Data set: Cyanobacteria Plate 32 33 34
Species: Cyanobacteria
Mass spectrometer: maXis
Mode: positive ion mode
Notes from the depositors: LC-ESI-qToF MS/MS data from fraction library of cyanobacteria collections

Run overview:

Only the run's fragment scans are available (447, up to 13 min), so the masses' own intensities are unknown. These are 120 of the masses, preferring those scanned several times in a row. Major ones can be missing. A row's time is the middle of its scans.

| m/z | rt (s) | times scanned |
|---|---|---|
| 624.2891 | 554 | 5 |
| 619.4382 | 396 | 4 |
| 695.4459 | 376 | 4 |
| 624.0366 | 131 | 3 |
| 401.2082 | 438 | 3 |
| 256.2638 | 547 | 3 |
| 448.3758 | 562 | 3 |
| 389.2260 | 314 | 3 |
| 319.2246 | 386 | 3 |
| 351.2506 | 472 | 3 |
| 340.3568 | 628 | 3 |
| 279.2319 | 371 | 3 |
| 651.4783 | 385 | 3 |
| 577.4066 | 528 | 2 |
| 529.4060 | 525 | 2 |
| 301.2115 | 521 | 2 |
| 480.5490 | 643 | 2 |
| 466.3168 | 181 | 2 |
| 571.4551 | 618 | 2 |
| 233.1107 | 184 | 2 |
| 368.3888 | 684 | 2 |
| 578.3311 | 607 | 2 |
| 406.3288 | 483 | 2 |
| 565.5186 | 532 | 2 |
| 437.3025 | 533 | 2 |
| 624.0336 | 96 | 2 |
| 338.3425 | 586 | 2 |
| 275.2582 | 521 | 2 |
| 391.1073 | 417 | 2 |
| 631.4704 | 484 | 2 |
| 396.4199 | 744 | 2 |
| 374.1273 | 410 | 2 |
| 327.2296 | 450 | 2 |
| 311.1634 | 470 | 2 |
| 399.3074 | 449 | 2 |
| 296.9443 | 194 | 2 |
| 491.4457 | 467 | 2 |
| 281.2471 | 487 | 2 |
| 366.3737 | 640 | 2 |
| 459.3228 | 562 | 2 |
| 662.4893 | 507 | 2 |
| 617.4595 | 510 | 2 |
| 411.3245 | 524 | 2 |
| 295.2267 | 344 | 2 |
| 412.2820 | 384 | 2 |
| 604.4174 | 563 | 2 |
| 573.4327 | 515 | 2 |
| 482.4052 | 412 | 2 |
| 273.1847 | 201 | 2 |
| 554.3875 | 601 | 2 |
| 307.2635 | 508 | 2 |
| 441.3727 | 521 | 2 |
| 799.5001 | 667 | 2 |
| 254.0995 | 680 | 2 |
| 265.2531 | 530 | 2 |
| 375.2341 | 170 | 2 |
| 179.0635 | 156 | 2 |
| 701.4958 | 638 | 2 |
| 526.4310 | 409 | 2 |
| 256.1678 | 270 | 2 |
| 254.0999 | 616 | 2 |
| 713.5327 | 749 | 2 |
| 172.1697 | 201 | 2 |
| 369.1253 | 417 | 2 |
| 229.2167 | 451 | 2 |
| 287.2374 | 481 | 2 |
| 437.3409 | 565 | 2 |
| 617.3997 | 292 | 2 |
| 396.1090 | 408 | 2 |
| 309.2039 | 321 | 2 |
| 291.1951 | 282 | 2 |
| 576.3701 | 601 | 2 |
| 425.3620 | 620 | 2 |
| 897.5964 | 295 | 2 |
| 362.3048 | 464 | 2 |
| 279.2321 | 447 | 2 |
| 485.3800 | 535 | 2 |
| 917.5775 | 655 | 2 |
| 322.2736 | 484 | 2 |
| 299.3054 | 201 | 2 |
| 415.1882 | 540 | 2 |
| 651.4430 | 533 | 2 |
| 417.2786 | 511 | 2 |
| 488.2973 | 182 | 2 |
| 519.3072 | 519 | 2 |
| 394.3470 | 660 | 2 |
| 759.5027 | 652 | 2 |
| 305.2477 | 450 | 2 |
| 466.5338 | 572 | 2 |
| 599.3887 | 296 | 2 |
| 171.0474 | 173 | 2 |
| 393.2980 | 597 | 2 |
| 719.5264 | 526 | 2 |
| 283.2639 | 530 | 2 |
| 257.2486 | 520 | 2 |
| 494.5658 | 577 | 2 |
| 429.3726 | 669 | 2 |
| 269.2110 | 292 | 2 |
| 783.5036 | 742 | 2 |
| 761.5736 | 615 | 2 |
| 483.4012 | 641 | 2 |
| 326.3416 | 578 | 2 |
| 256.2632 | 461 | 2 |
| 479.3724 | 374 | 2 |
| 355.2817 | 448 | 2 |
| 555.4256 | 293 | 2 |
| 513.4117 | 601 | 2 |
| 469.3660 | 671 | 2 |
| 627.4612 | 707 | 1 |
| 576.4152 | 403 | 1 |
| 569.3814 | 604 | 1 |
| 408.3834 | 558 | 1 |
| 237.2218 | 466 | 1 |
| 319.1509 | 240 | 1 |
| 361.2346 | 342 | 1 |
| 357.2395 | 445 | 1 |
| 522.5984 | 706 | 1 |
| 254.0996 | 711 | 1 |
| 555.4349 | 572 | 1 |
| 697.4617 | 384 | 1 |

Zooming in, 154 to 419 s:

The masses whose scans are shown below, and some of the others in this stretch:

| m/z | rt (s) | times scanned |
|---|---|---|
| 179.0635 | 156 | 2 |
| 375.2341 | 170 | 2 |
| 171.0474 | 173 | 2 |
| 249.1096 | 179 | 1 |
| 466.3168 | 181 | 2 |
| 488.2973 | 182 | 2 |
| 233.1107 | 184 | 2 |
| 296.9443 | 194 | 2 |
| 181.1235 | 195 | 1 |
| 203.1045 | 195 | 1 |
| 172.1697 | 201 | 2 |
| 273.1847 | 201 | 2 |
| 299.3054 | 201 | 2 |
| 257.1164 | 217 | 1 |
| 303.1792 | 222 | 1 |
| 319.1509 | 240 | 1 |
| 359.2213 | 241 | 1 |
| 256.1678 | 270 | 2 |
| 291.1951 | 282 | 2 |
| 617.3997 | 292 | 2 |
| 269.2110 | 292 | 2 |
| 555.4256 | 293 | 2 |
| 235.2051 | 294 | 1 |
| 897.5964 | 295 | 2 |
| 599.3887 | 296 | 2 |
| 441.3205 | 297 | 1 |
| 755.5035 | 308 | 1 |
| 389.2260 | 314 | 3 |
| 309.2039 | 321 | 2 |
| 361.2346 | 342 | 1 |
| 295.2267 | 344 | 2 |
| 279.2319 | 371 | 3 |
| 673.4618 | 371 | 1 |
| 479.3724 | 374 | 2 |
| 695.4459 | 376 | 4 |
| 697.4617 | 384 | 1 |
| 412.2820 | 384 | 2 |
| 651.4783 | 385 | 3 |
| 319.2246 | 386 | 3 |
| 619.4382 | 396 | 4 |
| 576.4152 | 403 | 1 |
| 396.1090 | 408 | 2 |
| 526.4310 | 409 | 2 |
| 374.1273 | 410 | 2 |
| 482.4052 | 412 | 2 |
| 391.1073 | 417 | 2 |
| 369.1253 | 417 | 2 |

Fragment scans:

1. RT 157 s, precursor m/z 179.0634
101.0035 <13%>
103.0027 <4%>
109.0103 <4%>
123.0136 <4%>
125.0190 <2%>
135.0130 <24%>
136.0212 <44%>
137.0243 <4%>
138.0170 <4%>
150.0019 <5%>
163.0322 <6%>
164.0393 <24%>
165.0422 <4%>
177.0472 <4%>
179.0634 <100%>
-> Tentatively N,N-dimethyl-1,3-benzothiazol-2-amine, CN(C)c1nc2ccccc2s1 (C9H10N2S, [M+H]+).
Annotated peaks:
109.0103 C6H5S+ (C3H6N2 lost)
135.0130 C7H5NS+•
136.0212 C7H6NS+ (C2H5N lost)
163.0322 C8H7N2S+ (CH4 lost)
164.0393 C8H8N2S+•
179.0634 precursor
Structure candidates for C9H10N2S [M+H]+, most likely first:
N,N-dimethyl-1,3-benzothiazol-2-amine, CN(C)c1nc2ccccc2s1: 0.66
not listed: 0.34

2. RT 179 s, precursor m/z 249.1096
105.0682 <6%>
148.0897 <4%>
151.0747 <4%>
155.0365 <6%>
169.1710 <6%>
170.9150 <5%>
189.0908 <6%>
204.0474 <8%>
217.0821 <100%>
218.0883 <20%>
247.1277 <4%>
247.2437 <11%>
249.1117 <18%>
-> Best ion formula, uncertain: C12H18NaO4+.
Annotated peaks:
189.0908 C12H13O2+
217.0821 C11H14NaO3+ (CH4O lost)
249.1117 precursor

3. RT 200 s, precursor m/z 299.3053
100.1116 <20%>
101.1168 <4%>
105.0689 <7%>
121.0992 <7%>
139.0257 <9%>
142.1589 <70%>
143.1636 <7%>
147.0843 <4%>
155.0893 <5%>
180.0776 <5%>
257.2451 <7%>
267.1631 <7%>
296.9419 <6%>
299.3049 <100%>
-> Low-mass fragments fit 142.1589 C9H20N+, 100.1116 C6H14N+. Candidate ion formulas, none certain: C18H39N2O+, score 0.35.

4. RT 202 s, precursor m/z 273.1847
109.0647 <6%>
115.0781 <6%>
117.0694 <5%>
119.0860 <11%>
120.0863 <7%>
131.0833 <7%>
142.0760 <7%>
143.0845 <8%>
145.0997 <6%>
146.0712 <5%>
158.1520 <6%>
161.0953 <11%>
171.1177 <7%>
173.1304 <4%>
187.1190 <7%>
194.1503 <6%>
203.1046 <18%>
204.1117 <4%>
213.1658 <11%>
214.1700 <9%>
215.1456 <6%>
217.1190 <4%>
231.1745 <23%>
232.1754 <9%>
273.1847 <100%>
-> Best ion formula, uncertain: C18H25O2+.

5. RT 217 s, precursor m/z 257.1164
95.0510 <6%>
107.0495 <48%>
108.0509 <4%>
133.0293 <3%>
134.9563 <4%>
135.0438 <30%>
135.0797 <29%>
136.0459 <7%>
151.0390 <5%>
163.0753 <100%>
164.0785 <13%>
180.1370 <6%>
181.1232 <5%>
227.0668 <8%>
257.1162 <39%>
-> Best ion formula, uncertain: C16H17O3+.
Annotated peaks:
107.0495 C7H7O+
135.0438 C8H7O2+
135.0797 C9H11O+
151.0390 C8H7O3+
163.0753 C10H11O2+ (C6H6O lost)
257.1162 precursor

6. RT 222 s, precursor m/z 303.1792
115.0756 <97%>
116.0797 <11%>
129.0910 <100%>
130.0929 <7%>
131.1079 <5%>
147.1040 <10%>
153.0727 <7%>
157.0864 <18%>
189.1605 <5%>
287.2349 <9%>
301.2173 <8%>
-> Best ion formula, uncertain: C15H27O6+.
Annotated peaks:
115.0756 C6H11O2+
129.0910 C7H13O2+
157.0864 C8H13O3+
Structure candidates for C15H26O6 [M+H]+, most likely first:
CC(=O)OCC1OCCCC1OC1CCCOC1CCO: 0.11
not listed: 0.89

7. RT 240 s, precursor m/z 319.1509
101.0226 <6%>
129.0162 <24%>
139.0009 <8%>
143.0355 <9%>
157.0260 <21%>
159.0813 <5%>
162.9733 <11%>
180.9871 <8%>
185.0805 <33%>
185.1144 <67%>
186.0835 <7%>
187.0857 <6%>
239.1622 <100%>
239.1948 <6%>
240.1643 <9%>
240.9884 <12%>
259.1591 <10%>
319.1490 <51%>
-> Low-mass fragments fit 101.0226 C4H5O3+.

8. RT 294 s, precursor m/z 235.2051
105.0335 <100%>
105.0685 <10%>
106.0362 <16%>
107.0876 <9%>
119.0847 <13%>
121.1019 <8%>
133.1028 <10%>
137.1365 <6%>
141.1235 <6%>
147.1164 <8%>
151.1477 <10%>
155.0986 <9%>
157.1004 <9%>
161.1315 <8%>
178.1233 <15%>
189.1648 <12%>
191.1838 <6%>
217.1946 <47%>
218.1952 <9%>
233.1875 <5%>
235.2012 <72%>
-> Composition C16H27O+; not identified further.

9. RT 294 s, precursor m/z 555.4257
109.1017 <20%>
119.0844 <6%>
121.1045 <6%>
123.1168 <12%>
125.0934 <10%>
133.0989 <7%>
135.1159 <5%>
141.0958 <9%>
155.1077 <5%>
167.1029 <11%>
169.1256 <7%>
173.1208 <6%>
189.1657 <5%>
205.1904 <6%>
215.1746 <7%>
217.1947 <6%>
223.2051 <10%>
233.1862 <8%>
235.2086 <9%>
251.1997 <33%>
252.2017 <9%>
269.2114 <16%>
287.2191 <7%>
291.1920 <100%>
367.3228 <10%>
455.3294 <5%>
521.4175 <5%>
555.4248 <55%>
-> Low-mass fragments fit 123.1168 C9H15+, 109.1017 C8H13+.

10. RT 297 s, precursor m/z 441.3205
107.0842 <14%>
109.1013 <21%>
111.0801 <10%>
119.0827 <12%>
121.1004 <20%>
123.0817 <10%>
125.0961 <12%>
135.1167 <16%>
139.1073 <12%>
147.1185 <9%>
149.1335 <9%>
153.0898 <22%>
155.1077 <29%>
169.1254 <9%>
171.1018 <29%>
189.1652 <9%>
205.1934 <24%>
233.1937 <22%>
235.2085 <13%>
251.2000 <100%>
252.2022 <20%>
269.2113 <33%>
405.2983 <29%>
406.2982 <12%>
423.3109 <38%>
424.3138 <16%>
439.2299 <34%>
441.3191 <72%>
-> Best ion formula, uncertain: C25H45O6+.
Annotated peaks:
109.1013 C8H13+
111.0801 C7H11O+
121.1004 C9H13+
125.0961 C8H13O+
135.1167 C10H15+
149.1335 C11H17+
153.0898 C9H13O2+
155.1077 C9H15O2+
171.1018 C9H15O3+
251.2000 C16H27O2+
269.2113 C16H29O3+
405.2983 C25H41O4+ (2 H2O lost)
423.3109 C25H43O5+ (H2O lost)
441.3191 precursor

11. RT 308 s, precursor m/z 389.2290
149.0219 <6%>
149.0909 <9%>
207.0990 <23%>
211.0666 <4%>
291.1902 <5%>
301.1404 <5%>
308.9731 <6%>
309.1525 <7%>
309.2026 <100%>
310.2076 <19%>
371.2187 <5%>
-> Best ion formula, uncertain: C21H34NaO5+.
Annotated peaks:
149.0219 C6H6NaO3+
207.0990 C10H16NaO3+
301.1404 C16H22NaO4+ (C5H12O lost)
309.2026 C16H30NaO4+ (C5H4O lost)
371.2187 C21H32NaO4+ (H2O lost)

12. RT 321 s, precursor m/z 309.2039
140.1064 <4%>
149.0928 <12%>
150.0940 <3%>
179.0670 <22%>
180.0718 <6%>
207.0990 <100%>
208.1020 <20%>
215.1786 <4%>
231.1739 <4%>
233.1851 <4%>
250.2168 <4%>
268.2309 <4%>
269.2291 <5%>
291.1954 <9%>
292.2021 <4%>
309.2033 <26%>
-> Likely formula C16H30O4 ([M+Na]+, ion C16H30NaO4+).
Annotated peaks:
149.0928 C8H14NaO+
179.0670 C8H12NaO3+
207.0990 C10H16NaO3+
309.2033 precursor

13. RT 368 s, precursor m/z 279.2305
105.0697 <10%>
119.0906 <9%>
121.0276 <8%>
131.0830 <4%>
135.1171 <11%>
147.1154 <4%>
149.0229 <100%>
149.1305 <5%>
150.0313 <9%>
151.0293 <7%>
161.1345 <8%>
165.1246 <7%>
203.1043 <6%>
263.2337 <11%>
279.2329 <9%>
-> Composition C18H31O2+; not identified further. A better scan would help confirm this. Much of the strong signal is not assigned to this ion.

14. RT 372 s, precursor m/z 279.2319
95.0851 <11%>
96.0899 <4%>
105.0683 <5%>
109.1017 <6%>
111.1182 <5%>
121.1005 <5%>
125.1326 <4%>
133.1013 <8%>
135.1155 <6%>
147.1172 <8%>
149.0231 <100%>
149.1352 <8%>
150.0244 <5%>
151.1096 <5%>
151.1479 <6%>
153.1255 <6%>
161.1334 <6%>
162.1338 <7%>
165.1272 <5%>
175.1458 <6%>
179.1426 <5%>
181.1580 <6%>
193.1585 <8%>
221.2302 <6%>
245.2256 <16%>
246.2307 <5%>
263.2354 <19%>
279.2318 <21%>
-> Composition C18H31O2+; not identified further. Much of the strong signal is not assigned to this ion.

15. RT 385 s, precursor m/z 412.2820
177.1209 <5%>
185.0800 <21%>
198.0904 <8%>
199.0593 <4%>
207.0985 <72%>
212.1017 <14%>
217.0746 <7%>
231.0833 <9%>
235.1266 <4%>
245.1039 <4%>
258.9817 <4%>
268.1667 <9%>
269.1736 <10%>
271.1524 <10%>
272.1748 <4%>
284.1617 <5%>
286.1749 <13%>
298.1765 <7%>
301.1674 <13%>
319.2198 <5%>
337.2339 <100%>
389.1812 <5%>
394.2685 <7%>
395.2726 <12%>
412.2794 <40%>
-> Candidate ion formulas, none certain: C21H38N3O5+, score 0.58. Top candidate: [M+H]+ of C21H37N3O5. Under C21H38N3O5+: fragments: 394.2685 C21H36N3O4+, 298.1765 C14H24N3O4+, 286.1749 C13H24N3O4+, 269.1736 C15H25O4+, 212.1017 C9H14N3O3+, 207.0985 C7H15N2O5+, 199.0593 C9H11O5+, 198.0904 C13H12NO+, 185.0800 C9H13O4+.

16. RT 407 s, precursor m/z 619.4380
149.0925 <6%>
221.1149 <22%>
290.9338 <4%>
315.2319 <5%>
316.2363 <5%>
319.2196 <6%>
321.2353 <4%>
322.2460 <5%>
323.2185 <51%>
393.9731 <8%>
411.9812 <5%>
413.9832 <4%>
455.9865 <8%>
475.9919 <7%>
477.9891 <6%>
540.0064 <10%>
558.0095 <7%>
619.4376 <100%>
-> Likely formula C31H64O10 ([M+Na]+, ion C31H64NaO10+). This ion alone may not settle the call.
Annotated peaks:
315.2319 C21H31O2+
619.4376 precursor

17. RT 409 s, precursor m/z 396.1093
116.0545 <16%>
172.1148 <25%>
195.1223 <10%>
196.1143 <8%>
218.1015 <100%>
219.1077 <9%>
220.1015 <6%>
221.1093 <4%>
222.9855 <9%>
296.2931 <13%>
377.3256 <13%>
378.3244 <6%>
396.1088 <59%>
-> Likely formula C17H27NO2S3 ([M+Na]+, ion C17H27NNaO2S3+).

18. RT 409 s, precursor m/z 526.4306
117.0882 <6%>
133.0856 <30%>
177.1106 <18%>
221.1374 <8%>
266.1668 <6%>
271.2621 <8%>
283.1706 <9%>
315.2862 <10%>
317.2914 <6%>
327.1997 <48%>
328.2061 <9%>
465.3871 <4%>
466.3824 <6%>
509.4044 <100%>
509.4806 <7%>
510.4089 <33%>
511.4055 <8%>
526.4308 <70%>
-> Likely formula C27H56O8 ([M+NH4]+, ion C27H60NO8+). Likely class: Organooxygen compounds.
Annotated peaks:
271.2621 C17H35O2+
327.1997 C14H31O8+
509.4044 C27H57O8+ (NH3 lost)
526.4308 precursor
Structure candidates for C27H56O8 [M+NH4]+, most likely first:
CCCCCCCCCCCCCOCCOCCOCCOCCOCCOCCOCCO: 0.17
CC(C)CCCCCCCCCCOCCOCCOCCOCCOCCOCCOCCO: 0.16
not listed: 0.67

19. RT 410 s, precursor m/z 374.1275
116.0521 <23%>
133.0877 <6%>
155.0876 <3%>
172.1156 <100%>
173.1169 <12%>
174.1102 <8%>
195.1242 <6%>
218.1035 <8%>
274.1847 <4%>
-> Comes out with scan 17, and the two masses fit one molecule, C17H27NO2S3, as [M+Na]+ there and [M+H]+ here. The ion is then C17H28NO2S3+.
Annotated peaks:
116.0521 C5H10NS+
172.1156 C9H18NS+
218.1035 C10H20NS2+

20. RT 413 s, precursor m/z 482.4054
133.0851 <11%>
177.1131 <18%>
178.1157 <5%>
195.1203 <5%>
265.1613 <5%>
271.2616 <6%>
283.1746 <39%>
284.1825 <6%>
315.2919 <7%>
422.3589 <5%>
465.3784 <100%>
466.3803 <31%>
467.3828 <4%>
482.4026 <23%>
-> Likely formula C25H52O7 ([M+NH4]+, ion C25H56NO7+). Likely class: Organooxygen compounds.
Annotated peaks:
283.1746 C12H27O7+
465.3784 C25H53O7+ (NH3 lost)
482.4026 precursor
Structure candidates for C25H52O7 [M+NH4]+, most likely first:
CCCCCCCCCCCCCOCCOCCOCCOCCOCCOCCO: 0.33
CC(C)CCCCCCCCCCOCCOCCOCCOCCOCCOCCO: 0.15
not listed: 0.52

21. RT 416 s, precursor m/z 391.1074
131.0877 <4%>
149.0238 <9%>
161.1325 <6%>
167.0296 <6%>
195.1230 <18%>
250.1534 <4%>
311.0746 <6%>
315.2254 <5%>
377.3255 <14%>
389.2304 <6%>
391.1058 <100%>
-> Composition C21H21NaO4P+; not identified further. This ion alone may not settle the call.

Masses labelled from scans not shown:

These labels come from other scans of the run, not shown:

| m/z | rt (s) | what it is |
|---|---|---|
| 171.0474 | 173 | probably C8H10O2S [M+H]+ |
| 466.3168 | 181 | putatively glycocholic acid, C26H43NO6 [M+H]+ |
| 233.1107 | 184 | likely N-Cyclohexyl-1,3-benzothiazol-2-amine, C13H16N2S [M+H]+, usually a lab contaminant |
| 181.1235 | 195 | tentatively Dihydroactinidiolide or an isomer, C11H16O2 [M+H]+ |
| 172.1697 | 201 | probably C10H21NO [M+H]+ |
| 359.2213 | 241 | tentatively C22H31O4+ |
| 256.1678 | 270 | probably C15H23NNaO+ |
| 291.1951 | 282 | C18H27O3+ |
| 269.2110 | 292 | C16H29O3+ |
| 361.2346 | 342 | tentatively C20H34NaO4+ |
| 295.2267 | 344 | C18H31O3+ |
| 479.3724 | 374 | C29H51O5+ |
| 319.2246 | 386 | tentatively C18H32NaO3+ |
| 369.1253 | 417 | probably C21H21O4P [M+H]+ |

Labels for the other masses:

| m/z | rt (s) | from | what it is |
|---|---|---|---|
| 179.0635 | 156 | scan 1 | tentatively N,N-dimethyl-1,3-benzothiazol-2-amine, C9H10N2S [M+H]+, usually a lab contaminant |
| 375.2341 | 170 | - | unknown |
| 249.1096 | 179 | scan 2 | tentatively C12H18NaO4+ |
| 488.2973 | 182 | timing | probably [M+Na]+ of the molecule that gives 466.3168 (putatively glycocholic acid) |
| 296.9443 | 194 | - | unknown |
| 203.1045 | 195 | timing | probably [M+Na]+ of the molecule that gives 181.1235 (tentatively Dihydroactinidiolide or an isomer) |
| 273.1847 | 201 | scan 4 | tentatively C18H25O2+ |
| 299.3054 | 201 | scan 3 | unknown |
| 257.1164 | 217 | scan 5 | tentatively C16H17O3+ |
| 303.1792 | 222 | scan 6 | tentatively C15H27O6+ |
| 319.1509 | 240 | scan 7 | unknown |
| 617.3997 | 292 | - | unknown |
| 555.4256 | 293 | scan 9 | unknown |
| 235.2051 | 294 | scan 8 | probably C16H27O+ |
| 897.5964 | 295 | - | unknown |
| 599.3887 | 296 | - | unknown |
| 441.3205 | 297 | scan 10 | tentatively C25H45O6+ |
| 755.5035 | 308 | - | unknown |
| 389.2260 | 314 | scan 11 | tentatively C21H34NaO5+ |
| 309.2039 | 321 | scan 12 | probably C16H30O4 [M+Na]+ |
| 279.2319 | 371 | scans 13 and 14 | probably C18H31O2+ (the spectrum may be mixed) |
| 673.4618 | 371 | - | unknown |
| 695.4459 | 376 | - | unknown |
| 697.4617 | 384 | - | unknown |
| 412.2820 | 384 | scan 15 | unknown |
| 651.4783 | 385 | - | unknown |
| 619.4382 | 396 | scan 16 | probably C31H64O10 [M+Na]+ |
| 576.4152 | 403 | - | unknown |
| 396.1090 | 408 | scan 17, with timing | probably [M+Na]+ of the molecule that gives 374.1273 (C17H27NO2S3) |
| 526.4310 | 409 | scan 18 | probably C27H56O8 [M+NH4]+ |
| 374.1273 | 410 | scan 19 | probably C17H27NO2S3 [M+H]+ |
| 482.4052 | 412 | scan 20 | probably C25H52O7 [M+NH4]+ |
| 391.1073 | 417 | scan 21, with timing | probably [M+Na]+ of the molecule that gives 369.1253 (C21H21O4P) |

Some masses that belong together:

- At 181 s, 2 masses probably come from one molecule, putatively glycocholic acid (C26H43NO6): 466.3168 [M+H]+ and 488.2973 [M+Na]+.
- At 195 s, 2 masses probably come from one molecule, tentatively Dihydroactinidiolide or an isomer (C11H16O2): 181.1235 [M+H]+ and 203.1045 [M+Na]+.
- At 410 s, 2 masses probably come from one molecule, C17H27NO2S3: 374.1273 [M+H]+ and 396.1090 [M+Na]+.
- At 417 s, 2 masses probably come from one molecule, C21H21O4P: 369.1253 [M+H]+ and 391.1073 [M+Na]+.